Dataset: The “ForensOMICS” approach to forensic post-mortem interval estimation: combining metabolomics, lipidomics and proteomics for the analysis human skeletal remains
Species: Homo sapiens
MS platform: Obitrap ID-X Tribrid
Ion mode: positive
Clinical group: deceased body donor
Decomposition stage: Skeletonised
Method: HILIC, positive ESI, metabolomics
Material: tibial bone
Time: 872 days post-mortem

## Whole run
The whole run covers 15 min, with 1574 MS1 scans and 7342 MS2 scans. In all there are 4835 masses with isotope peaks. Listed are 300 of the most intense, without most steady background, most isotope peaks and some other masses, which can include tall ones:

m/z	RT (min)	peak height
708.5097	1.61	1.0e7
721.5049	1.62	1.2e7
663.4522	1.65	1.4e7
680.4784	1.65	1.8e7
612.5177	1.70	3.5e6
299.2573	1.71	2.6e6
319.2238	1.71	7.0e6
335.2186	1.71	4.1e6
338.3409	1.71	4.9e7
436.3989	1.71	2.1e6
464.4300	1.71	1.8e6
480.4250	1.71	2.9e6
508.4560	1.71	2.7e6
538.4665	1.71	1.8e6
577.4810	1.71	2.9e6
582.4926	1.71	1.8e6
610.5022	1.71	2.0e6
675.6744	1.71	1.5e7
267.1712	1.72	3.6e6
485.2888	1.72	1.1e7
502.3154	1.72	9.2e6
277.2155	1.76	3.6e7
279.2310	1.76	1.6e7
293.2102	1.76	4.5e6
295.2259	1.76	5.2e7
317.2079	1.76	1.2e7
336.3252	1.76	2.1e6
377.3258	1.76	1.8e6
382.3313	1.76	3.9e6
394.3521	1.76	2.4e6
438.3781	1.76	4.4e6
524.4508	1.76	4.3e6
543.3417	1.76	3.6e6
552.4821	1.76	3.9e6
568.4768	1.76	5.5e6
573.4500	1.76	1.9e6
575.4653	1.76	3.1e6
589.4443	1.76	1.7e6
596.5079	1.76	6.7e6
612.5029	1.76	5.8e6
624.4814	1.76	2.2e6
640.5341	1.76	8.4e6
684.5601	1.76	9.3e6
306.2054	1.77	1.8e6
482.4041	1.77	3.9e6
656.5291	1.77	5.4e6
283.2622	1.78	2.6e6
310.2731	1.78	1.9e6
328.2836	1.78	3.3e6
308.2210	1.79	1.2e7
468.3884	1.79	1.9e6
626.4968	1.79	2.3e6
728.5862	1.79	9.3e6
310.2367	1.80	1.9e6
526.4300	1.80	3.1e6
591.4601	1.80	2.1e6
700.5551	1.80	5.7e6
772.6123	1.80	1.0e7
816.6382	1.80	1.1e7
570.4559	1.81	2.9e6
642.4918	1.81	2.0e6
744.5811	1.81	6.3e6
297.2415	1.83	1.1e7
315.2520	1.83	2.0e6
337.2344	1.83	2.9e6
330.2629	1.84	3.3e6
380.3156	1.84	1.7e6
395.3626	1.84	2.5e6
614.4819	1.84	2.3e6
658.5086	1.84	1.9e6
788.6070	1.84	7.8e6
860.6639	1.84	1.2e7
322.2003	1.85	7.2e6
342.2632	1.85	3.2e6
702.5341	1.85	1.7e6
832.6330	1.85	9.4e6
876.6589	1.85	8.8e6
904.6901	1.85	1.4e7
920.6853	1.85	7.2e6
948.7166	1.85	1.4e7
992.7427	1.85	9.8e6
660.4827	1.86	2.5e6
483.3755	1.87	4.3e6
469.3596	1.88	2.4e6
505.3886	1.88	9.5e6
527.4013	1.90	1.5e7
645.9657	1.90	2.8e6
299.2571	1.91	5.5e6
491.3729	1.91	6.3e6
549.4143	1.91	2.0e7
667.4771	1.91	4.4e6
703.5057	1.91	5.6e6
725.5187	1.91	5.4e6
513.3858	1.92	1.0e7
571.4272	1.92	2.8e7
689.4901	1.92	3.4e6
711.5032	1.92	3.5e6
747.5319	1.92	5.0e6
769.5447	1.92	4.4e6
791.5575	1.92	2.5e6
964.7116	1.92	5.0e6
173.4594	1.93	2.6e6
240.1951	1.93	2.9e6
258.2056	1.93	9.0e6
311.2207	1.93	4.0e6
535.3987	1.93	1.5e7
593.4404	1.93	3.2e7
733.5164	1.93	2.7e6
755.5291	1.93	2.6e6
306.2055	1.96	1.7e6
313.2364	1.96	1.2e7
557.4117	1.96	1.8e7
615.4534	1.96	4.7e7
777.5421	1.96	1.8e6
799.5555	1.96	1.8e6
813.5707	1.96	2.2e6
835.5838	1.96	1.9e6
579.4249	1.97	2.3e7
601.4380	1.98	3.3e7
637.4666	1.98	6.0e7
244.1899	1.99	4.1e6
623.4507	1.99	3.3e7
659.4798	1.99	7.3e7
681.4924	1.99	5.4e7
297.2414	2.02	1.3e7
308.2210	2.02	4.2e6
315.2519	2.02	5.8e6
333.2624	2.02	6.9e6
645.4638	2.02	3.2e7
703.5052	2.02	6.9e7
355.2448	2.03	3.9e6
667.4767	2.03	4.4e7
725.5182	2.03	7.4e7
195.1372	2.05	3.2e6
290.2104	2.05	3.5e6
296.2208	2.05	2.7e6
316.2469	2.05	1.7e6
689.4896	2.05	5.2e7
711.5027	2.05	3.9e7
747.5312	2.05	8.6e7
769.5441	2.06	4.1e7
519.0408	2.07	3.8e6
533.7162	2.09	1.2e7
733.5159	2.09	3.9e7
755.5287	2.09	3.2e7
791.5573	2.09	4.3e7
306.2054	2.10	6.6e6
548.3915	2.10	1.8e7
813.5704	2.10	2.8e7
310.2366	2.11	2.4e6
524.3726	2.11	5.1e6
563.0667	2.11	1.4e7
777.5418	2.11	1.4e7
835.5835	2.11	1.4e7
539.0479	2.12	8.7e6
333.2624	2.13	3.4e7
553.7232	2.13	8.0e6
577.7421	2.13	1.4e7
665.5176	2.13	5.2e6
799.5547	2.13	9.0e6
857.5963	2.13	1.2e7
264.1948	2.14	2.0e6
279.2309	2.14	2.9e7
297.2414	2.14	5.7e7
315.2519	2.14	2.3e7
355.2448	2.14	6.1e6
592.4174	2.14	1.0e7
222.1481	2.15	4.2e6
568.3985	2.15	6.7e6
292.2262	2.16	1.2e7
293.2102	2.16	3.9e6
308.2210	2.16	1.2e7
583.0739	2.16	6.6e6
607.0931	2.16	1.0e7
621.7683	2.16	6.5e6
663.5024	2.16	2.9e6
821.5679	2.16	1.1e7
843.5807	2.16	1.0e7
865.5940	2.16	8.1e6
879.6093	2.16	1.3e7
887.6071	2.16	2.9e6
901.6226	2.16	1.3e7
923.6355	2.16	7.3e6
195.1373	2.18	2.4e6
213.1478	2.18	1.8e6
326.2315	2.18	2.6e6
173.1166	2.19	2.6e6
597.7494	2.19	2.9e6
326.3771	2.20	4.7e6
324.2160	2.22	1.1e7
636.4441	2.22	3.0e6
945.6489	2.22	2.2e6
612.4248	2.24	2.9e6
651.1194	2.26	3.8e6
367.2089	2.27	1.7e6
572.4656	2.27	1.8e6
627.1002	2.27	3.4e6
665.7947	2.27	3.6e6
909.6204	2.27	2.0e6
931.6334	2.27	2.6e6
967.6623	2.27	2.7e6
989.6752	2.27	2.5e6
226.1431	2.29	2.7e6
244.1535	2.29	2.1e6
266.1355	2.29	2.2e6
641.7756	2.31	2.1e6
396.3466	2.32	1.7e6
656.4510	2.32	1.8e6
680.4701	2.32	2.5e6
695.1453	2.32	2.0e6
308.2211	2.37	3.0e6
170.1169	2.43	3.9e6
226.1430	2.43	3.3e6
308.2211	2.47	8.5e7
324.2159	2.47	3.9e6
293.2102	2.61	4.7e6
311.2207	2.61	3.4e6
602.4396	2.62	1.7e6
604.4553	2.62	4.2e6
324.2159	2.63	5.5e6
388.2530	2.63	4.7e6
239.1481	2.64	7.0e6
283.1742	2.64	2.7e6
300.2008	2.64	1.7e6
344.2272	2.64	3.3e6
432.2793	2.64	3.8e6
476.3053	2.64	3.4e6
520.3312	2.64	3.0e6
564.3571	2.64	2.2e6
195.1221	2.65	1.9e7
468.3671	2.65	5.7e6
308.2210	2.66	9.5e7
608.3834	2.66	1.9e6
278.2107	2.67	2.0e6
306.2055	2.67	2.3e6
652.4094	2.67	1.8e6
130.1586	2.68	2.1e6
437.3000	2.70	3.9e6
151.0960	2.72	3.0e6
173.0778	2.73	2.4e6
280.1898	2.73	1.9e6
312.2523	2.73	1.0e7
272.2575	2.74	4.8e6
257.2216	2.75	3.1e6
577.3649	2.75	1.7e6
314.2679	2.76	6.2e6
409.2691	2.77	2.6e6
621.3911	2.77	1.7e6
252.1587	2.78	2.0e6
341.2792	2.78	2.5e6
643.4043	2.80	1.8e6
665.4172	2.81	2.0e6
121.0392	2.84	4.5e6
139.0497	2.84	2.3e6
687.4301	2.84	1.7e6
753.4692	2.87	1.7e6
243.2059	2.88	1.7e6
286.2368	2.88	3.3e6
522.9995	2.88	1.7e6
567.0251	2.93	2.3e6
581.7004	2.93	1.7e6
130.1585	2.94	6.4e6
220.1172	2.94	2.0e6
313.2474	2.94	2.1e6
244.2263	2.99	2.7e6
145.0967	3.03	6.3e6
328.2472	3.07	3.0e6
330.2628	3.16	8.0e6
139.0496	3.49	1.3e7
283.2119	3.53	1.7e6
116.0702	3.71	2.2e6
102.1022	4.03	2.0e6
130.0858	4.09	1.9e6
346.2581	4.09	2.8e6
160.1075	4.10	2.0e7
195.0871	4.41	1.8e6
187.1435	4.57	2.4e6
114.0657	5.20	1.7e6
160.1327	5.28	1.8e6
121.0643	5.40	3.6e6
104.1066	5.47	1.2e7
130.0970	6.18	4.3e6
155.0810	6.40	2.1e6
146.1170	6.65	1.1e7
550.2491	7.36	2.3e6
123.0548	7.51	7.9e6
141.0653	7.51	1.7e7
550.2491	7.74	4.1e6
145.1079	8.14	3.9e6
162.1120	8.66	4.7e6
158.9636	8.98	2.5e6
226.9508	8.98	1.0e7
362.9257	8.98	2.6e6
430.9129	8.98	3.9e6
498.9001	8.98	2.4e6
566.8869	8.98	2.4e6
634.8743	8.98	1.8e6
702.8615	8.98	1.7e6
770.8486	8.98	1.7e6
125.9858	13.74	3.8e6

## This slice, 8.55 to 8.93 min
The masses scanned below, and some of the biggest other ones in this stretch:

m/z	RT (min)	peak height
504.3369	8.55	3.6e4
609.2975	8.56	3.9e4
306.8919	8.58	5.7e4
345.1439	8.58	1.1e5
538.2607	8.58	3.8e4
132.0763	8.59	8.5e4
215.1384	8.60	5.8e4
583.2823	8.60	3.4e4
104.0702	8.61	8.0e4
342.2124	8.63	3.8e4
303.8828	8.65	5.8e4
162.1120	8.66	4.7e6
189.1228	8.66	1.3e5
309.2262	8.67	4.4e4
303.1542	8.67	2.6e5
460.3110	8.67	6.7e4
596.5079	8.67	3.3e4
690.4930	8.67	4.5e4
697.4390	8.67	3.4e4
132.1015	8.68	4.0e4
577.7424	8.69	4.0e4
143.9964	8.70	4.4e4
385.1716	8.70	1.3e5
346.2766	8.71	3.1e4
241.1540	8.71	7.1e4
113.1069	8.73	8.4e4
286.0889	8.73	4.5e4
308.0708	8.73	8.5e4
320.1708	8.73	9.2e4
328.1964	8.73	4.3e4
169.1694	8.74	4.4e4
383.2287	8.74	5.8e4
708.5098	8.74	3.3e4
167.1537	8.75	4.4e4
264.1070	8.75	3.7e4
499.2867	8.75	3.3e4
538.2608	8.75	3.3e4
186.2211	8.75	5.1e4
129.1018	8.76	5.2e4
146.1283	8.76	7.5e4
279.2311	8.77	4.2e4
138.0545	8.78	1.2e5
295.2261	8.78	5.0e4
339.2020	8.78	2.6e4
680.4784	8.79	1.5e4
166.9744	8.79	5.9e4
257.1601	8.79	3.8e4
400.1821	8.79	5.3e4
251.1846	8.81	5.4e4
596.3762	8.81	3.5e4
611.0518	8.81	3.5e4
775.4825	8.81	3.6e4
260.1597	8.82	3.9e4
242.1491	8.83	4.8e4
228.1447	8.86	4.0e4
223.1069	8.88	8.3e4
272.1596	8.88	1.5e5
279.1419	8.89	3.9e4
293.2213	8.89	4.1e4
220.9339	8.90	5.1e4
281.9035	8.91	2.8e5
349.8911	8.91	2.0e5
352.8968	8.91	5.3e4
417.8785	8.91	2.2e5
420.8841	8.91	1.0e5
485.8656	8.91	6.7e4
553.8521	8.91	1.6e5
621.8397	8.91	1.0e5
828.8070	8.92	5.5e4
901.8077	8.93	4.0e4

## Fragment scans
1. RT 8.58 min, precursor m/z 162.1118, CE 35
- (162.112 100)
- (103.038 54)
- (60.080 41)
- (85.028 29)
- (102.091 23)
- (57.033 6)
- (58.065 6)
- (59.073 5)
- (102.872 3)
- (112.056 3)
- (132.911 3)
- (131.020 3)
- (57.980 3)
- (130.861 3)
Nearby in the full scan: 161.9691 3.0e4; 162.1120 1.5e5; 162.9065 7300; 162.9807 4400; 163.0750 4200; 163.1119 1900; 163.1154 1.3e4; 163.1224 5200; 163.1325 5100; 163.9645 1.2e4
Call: Composition C7H16NO3+; not identified further. Likely class: Organonitrogen compounds.
Fragment ions:
  57.033 C3H5O+
  58.065 C3H8N+
  60.080 C3H10N+
  85.028 C4H5O2+
  102.091 C5H12NO+ (loss of C2H4O2)
  103.038 C4H7O3+ (loss of C3H9N)
  162.112 C7H16NO3+ precursor

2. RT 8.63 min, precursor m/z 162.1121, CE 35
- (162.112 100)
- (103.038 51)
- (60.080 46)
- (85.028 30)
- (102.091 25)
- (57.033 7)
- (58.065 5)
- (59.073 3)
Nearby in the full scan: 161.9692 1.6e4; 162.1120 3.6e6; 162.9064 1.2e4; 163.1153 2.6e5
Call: Composition C7H16NO3+; not identified further.
Fragment ions:
  57.033 C3H5O+
  58.065 C3H8N+
  60.080 C3H10N+
  85.028 C4H5O2+
  102.091 C5H12NO+ (loss of C2H4O2)
  103.038 C4H7O3+ (loss of C3H9N)
  162.112 C7H16NO3+ precursor

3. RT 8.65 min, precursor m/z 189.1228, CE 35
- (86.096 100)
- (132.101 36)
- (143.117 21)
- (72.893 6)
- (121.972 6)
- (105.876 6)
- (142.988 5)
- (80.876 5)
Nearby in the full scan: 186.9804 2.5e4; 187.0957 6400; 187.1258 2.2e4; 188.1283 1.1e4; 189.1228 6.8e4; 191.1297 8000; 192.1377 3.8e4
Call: Likely formula C8H16N2O3 ([M+H]+, ion C8H17N2O3+). Likely class: Carboxylic acids and derivatives.
Chance of each structure for C8H16N2O3 [M+H]+:
  15% Gly-Ile, CCC(C)C(NC(=O)CN)C(=O)O
  12% Gly-Leu, CC(C)CC(NC(=O)CN)C(=O)O
  73% something else
Fragment ions:
  86.096 C5H12N+
  132.101 C6H14NO2+ (loss of C2H3NO)
  143.117 C7H15N2O+ (loss of CH2O2)

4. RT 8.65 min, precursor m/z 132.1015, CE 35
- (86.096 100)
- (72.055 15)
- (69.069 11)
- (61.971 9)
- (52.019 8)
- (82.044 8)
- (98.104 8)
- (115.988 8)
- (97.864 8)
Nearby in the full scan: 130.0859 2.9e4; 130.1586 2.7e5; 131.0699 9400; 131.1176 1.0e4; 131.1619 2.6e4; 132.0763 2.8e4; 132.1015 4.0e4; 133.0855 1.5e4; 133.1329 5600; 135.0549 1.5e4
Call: Likely formula C6H13NO2 ([M+H]+, ion C6H14NO2+).
Chance of each structure for C6H13NO2 [M+H]+:
  24% Leucine, CC(C)CC(N)C(=O)O
  9% Isoleucine, CCC(C)C(N)C(=O)O
  8% Norleucine, CCCCC(N)C(=O)O
  59% something else
Fragment ions:
  69.069 C5H9+ (loss of CH5NO2)
  86.096 C5H12N+ (loss of CH2O2)

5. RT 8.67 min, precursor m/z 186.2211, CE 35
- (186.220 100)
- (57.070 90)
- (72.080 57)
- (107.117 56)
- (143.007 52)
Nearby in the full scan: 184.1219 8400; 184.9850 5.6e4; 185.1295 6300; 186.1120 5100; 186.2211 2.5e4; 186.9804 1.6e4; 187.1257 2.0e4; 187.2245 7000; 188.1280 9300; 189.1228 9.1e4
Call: Composition C12H28N+; not identified further. Likely class: Organonitrogen compounds.
Fragment ions:
  57.070 C4H9+
  72.080 C4H10N+
  186.220 C12H28N+ precursor

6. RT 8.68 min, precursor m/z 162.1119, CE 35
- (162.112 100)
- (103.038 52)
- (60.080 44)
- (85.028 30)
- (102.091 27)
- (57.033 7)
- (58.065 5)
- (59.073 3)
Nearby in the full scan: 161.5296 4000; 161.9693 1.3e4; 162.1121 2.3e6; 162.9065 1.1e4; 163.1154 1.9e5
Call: Composition C7H16NO3+; not identified further.
Fragment ions:
  57.033 C3H5O+
  58.065 C3H8N+
  60.080 C3H10N+
  85.028 C4H5O2+
  102.091 C5H12NO+ (loss of C2H4O2)
  103.038 C4H7O3+ (loss of C3H9N)
  162.112 C7H16NO3+ precursor

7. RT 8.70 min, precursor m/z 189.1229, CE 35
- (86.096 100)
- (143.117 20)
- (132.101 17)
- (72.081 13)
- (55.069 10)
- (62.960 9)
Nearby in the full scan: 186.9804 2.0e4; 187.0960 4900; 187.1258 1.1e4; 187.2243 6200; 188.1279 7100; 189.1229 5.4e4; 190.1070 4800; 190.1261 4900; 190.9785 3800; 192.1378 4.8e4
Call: Likely formula C8H16N2O3 ([M+H]+, ion C8H17N2O3+). Likely class: Carboxylic acids and derivatives.
Chance of each structure for C8H16N2O3 [M+H]+:
  15% Gly-Ile, CCC(C)C(NC(=O)CN)C(=O)O
  12% Gly-Leu, CC(C)CC(NC(=O)CN)C(=O)O
  73% something else
Fragment ions:
  72.081 C4H10N+
  86.096 C5H12N+
  132.101 C6H14NO2+ (loss of C2H3NO)
  143.117 C7H15N2O+ (loss of CH2O2)

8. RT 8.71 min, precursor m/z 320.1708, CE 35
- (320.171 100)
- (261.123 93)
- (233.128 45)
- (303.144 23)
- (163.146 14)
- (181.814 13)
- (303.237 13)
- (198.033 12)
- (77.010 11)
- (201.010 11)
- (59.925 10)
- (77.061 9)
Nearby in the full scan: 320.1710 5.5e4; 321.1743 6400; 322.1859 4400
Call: Likely formula C15H21N5O3 ([M+H]+, ion C15H22N5O3+).
Chance of each structure for C15H21N5O3 [M+H]+:
  48% N=C(N)NCCCC1NC(=O)C(Cc2ccc(O)cc2)NC1=O
  52% something else
Fragment ions:
  163.146 C12H19+
  233.128 C13H17N2O2+ (loss of C2H5N3O)
  261.123 C14H17N2O3+ (loss of CH5N3)
  303.144 C15H19N4O3+ (loss of NH3)
  320.171 C15H22N5O3+ precursor

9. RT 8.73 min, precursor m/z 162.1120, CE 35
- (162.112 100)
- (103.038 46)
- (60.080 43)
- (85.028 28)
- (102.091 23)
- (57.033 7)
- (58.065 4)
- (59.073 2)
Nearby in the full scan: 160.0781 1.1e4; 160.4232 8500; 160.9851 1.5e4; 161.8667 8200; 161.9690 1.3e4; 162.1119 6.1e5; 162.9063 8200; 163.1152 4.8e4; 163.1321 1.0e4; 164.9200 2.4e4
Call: Composition C7H16NO3+; not identified further. Likely class: Organonitrogen compounds.
Fragment ions:
  57.033 C3H5O+
  58.065 C3H8N+
  60.080 C3H10N+
  85.028 C4H5O2+
  102.091 C5H12NO+ (loss of C2H4O2)
  103.038 C4H7O3+ (loss of C3H9N)
  162.112 C7H16NO3+ precursor

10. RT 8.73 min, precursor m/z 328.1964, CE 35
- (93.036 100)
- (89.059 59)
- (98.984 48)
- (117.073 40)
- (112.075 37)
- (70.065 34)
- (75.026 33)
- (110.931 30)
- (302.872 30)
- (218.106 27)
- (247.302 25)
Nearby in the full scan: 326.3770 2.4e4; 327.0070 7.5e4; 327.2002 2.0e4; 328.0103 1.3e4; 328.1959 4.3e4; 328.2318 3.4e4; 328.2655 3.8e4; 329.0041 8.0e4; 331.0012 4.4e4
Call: Ion formula probably C14H26N5O4+. This scan alone may not settle the call. Some main peaks are unassigned, so the spectrum may be mixed. The spectrum may be mixed.

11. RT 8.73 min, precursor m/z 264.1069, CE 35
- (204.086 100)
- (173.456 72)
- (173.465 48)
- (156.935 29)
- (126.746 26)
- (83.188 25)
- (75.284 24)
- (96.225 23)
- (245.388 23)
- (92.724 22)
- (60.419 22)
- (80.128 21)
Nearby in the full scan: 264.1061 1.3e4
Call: Composition C10H18NO7+; not identified further. This scan alone may not settle the call. Some main peaks are unassigned, so the spectrum may be mixed.

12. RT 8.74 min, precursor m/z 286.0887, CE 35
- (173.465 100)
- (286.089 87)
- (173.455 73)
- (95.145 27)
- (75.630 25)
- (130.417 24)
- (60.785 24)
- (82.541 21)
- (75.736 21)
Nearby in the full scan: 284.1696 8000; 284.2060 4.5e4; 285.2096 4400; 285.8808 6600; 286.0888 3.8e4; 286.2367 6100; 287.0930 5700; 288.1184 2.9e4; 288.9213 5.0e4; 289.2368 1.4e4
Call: Appears at about the same time as scan 11, and together they fit one molecule, C10H17NO7, as [M+H]+ there and [M+Na]+ here. That would make the ion C10H17NNaO7+.

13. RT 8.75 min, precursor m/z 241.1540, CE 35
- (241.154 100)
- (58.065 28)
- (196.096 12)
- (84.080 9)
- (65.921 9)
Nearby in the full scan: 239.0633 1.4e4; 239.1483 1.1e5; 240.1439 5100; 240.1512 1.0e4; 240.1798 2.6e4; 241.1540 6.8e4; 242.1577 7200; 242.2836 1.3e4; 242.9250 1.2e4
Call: Composition C12H21N2O3+; not identified further.
Fragment ions:
  58.065 C3H8N+
  84.080 C5H10N+
  196.096 C10H14NO3+ (loss of C2H7N)
  241.154 C12H21N2O3+ precursor

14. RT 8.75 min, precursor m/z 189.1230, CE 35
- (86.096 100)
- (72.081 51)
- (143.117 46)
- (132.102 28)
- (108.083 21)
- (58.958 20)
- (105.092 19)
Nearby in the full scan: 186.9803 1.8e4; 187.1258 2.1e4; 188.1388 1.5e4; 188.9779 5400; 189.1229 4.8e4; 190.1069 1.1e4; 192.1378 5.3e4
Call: Likely formula C8H16N2O3 ([M+H]+, ion C8H17N2O3+). Likely class: Carboxylic acids and derivatives.
Chance of each structure for C8H16N2O3 [M+H]+:
  15% Gly-Ile, CCC(C)C(NC(=O)CN)C(=O)O
  12% Gly-Leu, CC(C)CC(NC(=O)CN)C(=O)O
  73% something else
Fragment ions:
  72.081 C4H10N+
  86.096 C5H12N+
  132.102 C6H14NO2+ (loss of C2H3NO)
  143.117 C7H15N2O+ (loss of CH2O2)

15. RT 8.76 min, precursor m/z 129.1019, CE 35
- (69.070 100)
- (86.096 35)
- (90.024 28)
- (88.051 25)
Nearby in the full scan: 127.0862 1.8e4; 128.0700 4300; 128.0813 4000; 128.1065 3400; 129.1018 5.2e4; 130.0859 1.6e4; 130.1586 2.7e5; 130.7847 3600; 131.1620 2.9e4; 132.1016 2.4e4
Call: Likely formula C6H12N2O ([M+H]+, ion C6H13N2O+).
Chance of each structure for C6H12N2O [M+H]+:
  8% pent-4-enylurea, C=CCCCNC(N)=O
  6% 4-ethyl-5-methyl-4,5-dihydro-1,3-oxazol-2-amine, CCC1N=C(N)OC1C
  86% something else
Fragment ions:
  69.070 C5H9+ (loss of CH4N2O)
  86.096 C5H12N+ (loss of HNCO)

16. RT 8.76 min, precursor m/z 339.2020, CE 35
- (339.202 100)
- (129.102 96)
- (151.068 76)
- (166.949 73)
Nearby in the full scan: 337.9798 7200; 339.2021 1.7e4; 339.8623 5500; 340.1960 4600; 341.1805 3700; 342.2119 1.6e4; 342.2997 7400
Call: Composition C16H27N4O4+; not identified further. This scan alone may not settle the call.

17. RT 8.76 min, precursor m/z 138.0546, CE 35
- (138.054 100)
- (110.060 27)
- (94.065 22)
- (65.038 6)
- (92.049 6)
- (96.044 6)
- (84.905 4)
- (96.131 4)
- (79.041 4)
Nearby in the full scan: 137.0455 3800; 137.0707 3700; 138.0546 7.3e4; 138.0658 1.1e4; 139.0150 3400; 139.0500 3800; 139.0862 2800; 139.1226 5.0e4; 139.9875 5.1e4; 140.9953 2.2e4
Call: Composition C7H8NO2+; not identified further. Likely class: Pyridines and derivatives.
Fragment ions:
  65.038 C5H5+ (loss of C2H3NO2)
  79.041 C5H5N+•
  92.049 C6H6N+ (loss of CH2O2)
  94.065 C6H8N+ (loss of CO2)
  96.044 C5H6NO+ (loss of C2H2O)
  110.060 C6H8NO+ (loss of CO)
  138.054 C7H8NO2+ precursor

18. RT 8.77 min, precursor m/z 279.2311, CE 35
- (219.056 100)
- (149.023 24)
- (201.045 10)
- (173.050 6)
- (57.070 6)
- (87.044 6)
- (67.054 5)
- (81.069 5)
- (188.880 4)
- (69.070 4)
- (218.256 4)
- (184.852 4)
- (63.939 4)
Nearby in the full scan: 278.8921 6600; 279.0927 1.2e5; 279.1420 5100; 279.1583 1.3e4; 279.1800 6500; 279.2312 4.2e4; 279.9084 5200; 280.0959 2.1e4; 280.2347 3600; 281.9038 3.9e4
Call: Composition C18H31O2+; not identified further. Another ion of the same compound would help confirm this. The spectrum may be mixed.

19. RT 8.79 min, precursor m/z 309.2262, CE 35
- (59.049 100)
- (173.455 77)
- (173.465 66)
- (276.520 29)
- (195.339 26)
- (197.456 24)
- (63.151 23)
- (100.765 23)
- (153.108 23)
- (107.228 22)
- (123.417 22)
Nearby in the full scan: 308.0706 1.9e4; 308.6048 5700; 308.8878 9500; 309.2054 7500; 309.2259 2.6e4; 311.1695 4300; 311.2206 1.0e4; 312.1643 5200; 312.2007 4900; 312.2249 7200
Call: Ion formula probably C15H33O6+. This scan alone may not settle the call. Some main peaks are unassigned, so the spectrum may be mixed.

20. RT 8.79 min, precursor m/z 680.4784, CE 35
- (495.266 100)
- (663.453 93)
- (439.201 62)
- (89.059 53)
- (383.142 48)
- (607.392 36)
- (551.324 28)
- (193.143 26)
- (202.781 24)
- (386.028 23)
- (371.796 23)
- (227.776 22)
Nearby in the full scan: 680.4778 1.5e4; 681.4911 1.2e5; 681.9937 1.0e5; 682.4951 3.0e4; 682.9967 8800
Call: Likely formula C42H63O4P ([M+NH4]+, ion C42H67NO4P+).

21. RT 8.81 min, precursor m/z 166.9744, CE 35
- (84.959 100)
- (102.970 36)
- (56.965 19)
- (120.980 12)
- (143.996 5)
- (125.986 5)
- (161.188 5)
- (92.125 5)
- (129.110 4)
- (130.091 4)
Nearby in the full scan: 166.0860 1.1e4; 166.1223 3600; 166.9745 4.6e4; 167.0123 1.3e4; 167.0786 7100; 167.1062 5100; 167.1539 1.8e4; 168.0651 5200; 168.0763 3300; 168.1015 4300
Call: Reads as inorganic or metal-containing ion. The spectrum may be mixed.

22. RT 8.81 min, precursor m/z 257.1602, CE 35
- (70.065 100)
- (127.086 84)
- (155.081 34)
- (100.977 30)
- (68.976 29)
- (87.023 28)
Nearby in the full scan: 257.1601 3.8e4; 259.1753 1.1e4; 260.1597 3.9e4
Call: Likely formula C11H20N4O3 ([M+H]+, ion C11H21N4O3+).
Chance of each structure for C11H20N4O3 [M+H]+:
  10% CNC(=O)C(C)NC(=O)C1CCCN1C(=O)CN (in silico)
  90% something else
Fragment ions:
  70.065 C4H8N+
  127.086 C6H11N2O+
  155.081 C7H11N2O2+

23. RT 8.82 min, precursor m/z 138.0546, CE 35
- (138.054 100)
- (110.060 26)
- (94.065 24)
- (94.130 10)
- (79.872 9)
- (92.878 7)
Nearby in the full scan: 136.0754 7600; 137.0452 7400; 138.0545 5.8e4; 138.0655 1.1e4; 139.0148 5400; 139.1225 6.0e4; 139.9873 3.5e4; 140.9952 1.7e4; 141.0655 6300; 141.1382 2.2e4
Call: Composition C7H8NO2+; not identified further.
Fragment ions:
  94.065 C6H8N+ (loss of CO2)
  110.060 C6H8NO+ (loss of CO)
  138.054 C7H8NO2+ precursor

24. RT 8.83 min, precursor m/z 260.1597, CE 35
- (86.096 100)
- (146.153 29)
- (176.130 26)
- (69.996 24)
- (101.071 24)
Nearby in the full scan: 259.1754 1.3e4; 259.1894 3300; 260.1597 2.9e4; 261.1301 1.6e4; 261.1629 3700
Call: Ion formula probably C11H22N3O4+. This scan alone may not settle the call.
Fragment ions:
  86.096 C5H12N+
  101.071 C4H9N2O+
  146.153 C8H20NO+

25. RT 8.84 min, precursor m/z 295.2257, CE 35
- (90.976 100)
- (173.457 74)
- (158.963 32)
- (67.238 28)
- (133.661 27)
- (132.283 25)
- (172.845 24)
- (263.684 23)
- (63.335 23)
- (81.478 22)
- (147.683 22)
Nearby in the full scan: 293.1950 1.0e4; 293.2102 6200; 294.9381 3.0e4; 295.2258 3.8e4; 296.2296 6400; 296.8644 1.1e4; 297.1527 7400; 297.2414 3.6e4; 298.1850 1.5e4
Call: Ion formula probably C18H31O3+. Some main peaks are unassigned, so the spectrum may be mixed.

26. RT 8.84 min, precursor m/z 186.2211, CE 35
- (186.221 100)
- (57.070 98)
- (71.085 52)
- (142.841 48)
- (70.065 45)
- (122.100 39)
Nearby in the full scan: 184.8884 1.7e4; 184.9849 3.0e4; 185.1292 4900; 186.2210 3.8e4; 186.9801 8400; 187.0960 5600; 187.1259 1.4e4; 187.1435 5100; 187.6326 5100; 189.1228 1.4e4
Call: Composition C12H28N+; not identified further. Likely class: Organonitrogen compounds.
Fragment ions:
  57.070 C4H9+
  71.085 C5H11+
  186.221 C12H28N+ precursor

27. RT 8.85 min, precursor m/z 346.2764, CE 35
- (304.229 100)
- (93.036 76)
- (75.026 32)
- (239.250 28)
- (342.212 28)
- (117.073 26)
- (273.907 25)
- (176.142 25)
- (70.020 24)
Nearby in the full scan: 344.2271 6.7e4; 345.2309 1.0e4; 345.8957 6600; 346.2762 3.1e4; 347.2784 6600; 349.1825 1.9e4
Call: Ion formula probably C19H40NO2S+. This scan alone may not settle the call.
Fragment ions:
  75.026 C3H7S+
  93.036 C3H9OS+
  117.073 C6H13S+
  176.142 C12H18N+
  304.229 C16H34NO2S+ (loss of C3H6)

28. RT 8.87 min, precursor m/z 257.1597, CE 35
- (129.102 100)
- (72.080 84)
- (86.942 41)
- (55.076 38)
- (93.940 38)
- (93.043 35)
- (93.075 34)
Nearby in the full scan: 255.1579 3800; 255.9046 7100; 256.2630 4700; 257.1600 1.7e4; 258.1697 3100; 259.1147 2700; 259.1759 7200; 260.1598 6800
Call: Composition C11H21N4O3+; not identified further. This scan alone may not settle the call.

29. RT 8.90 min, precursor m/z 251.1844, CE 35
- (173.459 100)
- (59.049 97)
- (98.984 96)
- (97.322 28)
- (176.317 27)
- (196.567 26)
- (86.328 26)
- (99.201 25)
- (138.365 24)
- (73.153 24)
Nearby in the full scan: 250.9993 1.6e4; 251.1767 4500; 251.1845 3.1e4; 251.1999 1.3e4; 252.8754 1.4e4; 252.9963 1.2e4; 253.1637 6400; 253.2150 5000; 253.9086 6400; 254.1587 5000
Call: Composition C12H27O5+; not identified further. This scan alone may not settle the call. Some main peaks are unassigned, so the spectrum may be mixed. The spectrum may be mixed.

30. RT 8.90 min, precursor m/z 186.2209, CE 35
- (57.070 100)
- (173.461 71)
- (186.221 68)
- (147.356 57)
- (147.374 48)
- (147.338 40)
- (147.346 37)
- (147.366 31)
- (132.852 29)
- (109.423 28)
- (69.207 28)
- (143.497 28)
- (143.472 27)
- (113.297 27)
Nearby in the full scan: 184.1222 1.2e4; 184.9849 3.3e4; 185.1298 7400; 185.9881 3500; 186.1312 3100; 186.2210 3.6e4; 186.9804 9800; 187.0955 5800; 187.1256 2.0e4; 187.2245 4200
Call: Composition C12H28N+; not identified further. This scan alone may not settle the call. Some main peaks are unassigned, so the spectrum may be mixed.

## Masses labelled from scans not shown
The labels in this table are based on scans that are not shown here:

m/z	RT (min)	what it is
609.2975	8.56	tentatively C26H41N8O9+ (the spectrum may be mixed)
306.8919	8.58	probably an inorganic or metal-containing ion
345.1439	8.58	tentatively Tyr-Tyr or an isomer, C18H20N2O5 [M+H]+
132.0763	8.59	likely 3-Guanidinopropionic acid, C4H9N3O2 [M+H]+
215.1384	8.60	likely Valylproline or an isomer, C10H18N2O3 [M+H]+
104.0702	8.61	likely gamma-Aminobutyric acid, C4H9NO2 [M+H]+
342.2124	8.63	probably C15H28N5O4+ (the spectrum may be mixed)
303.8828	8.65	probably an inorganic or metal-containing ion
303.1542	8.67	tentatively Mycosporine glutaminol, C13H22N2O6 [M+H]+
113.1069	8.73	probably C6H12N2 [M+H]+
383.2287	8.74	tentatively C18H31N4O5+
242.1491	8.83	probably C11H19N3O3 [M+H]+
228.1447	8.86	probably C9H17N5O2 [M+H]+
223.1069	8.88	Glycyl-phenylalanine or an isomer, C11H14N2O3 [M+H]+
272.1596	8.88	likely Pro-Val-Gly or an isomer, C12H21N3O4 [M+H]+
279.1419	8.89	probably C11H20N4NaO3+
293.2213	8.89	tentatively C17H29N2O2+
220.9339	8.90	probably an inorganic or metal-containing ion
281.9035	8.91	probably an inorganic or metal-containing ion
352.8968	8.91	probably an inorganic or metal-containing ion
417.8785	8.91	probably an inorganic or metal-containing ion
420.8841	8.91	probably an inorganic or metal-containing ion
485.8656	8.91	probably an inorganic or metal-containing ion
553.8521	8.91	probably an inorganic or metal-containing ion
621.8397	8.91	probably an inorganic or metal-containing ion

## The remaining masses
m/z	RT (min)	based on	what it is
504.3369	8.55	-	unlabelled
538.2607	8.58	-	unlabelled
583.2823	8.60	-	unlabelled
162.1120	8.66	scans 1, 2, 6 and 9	C7H16NO3+
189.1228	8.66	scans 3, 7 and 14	probably C8H16N2O3 [M+H]+
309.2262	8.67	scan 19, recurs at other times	tentatively C15H33O6+ (the spectrum may be mixed) (perhaps background, or a peak's tail)
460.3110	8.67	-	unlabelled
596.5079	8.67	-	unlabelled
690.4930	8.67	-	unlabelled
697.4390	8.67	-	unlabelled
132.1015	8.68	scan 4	probably C6H13NO2 [M+H]+
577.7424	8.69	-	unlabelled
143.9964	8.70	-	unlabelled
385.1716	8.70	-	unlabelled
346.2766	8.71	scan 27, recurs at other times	tentatively C19H40NO2S+ (perhaps background, or a peak's tail)
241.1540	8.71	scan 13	C12H21N2O3+
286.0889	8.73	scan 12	tentatively C10H17NNaO7+ (the spectrum may be mixed), which with 264.1070 and 308.0708 fits [M+Na]+ of C10H17NO7
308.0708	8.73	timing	probably [M+2Na-H]+ of the molecule that gives 286.0889 (tentatively C10H17NO7)
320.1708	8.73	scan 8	probably C15H21N5O3 [M+H]+
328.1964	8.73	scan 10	tentatively C14H26N5O4+ (the spectrum may be mixed)
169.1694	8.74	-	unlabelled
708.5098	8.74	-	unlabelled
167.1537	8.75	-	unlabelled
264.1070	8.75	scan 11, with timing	probably [M+H]+ of the molecule that gives 286.0889 (tentatively C10H17NO7)
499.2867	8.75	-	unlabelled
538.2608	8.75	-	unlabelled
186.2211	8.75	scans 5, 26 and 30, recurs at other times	C12H28N+ (perhaps background, or a peak's tail)
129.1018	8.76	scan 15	probably C6H12N2O [M+H]+
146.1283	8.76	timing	probably [M+NH4]+ of the molecule that gives 129.1018 (C6H12N2O)
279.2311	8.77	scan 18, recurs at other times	probably C18H31O2+ (the spectrum may be mixed) (perhaps background, or a peak's tail)
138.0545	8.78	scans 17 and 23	C7H8NO2+
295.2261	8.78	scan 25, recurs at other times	tentatively C18H31O3+ (the spectrum may be mixed) (perhaps background, or a peak's tail)
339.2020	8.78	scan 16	probably C16H27N4O4+
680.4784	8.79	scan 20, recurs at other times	probably C42H63O4P [M+NH4]+ (perhaps background, or a peak's tail)
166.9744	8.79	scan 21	probably an inorganic or metal-containing ion
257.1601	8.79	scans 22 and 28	probably C11H20N4O3 [M+H]+
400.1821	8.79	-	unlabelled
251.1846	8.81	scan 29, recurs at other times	probably C12H27O5+ (the spectrum may be mixed) (perhaps background, or a peak's tail)
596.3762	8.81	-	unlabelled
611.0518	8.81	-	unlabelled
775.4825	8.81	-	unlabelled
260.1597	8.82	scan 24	tentatively C11H22N3O4+
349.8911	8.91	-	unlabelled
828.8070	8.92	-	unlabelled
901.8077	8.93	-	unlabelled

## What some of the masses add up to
- At 8.73 min, 3 masses probably come from one molecule, C10H17NO7: 286.0889 [M+Na]+, 264.1070 [M+H]+ and 308.0708 [M+2Na-H]+.
- At 8.76 min, 2 masses probably come from one molecule, C6H12N2O: 129.1018 [M+H]+ and 146.1283 [M+NH4]+.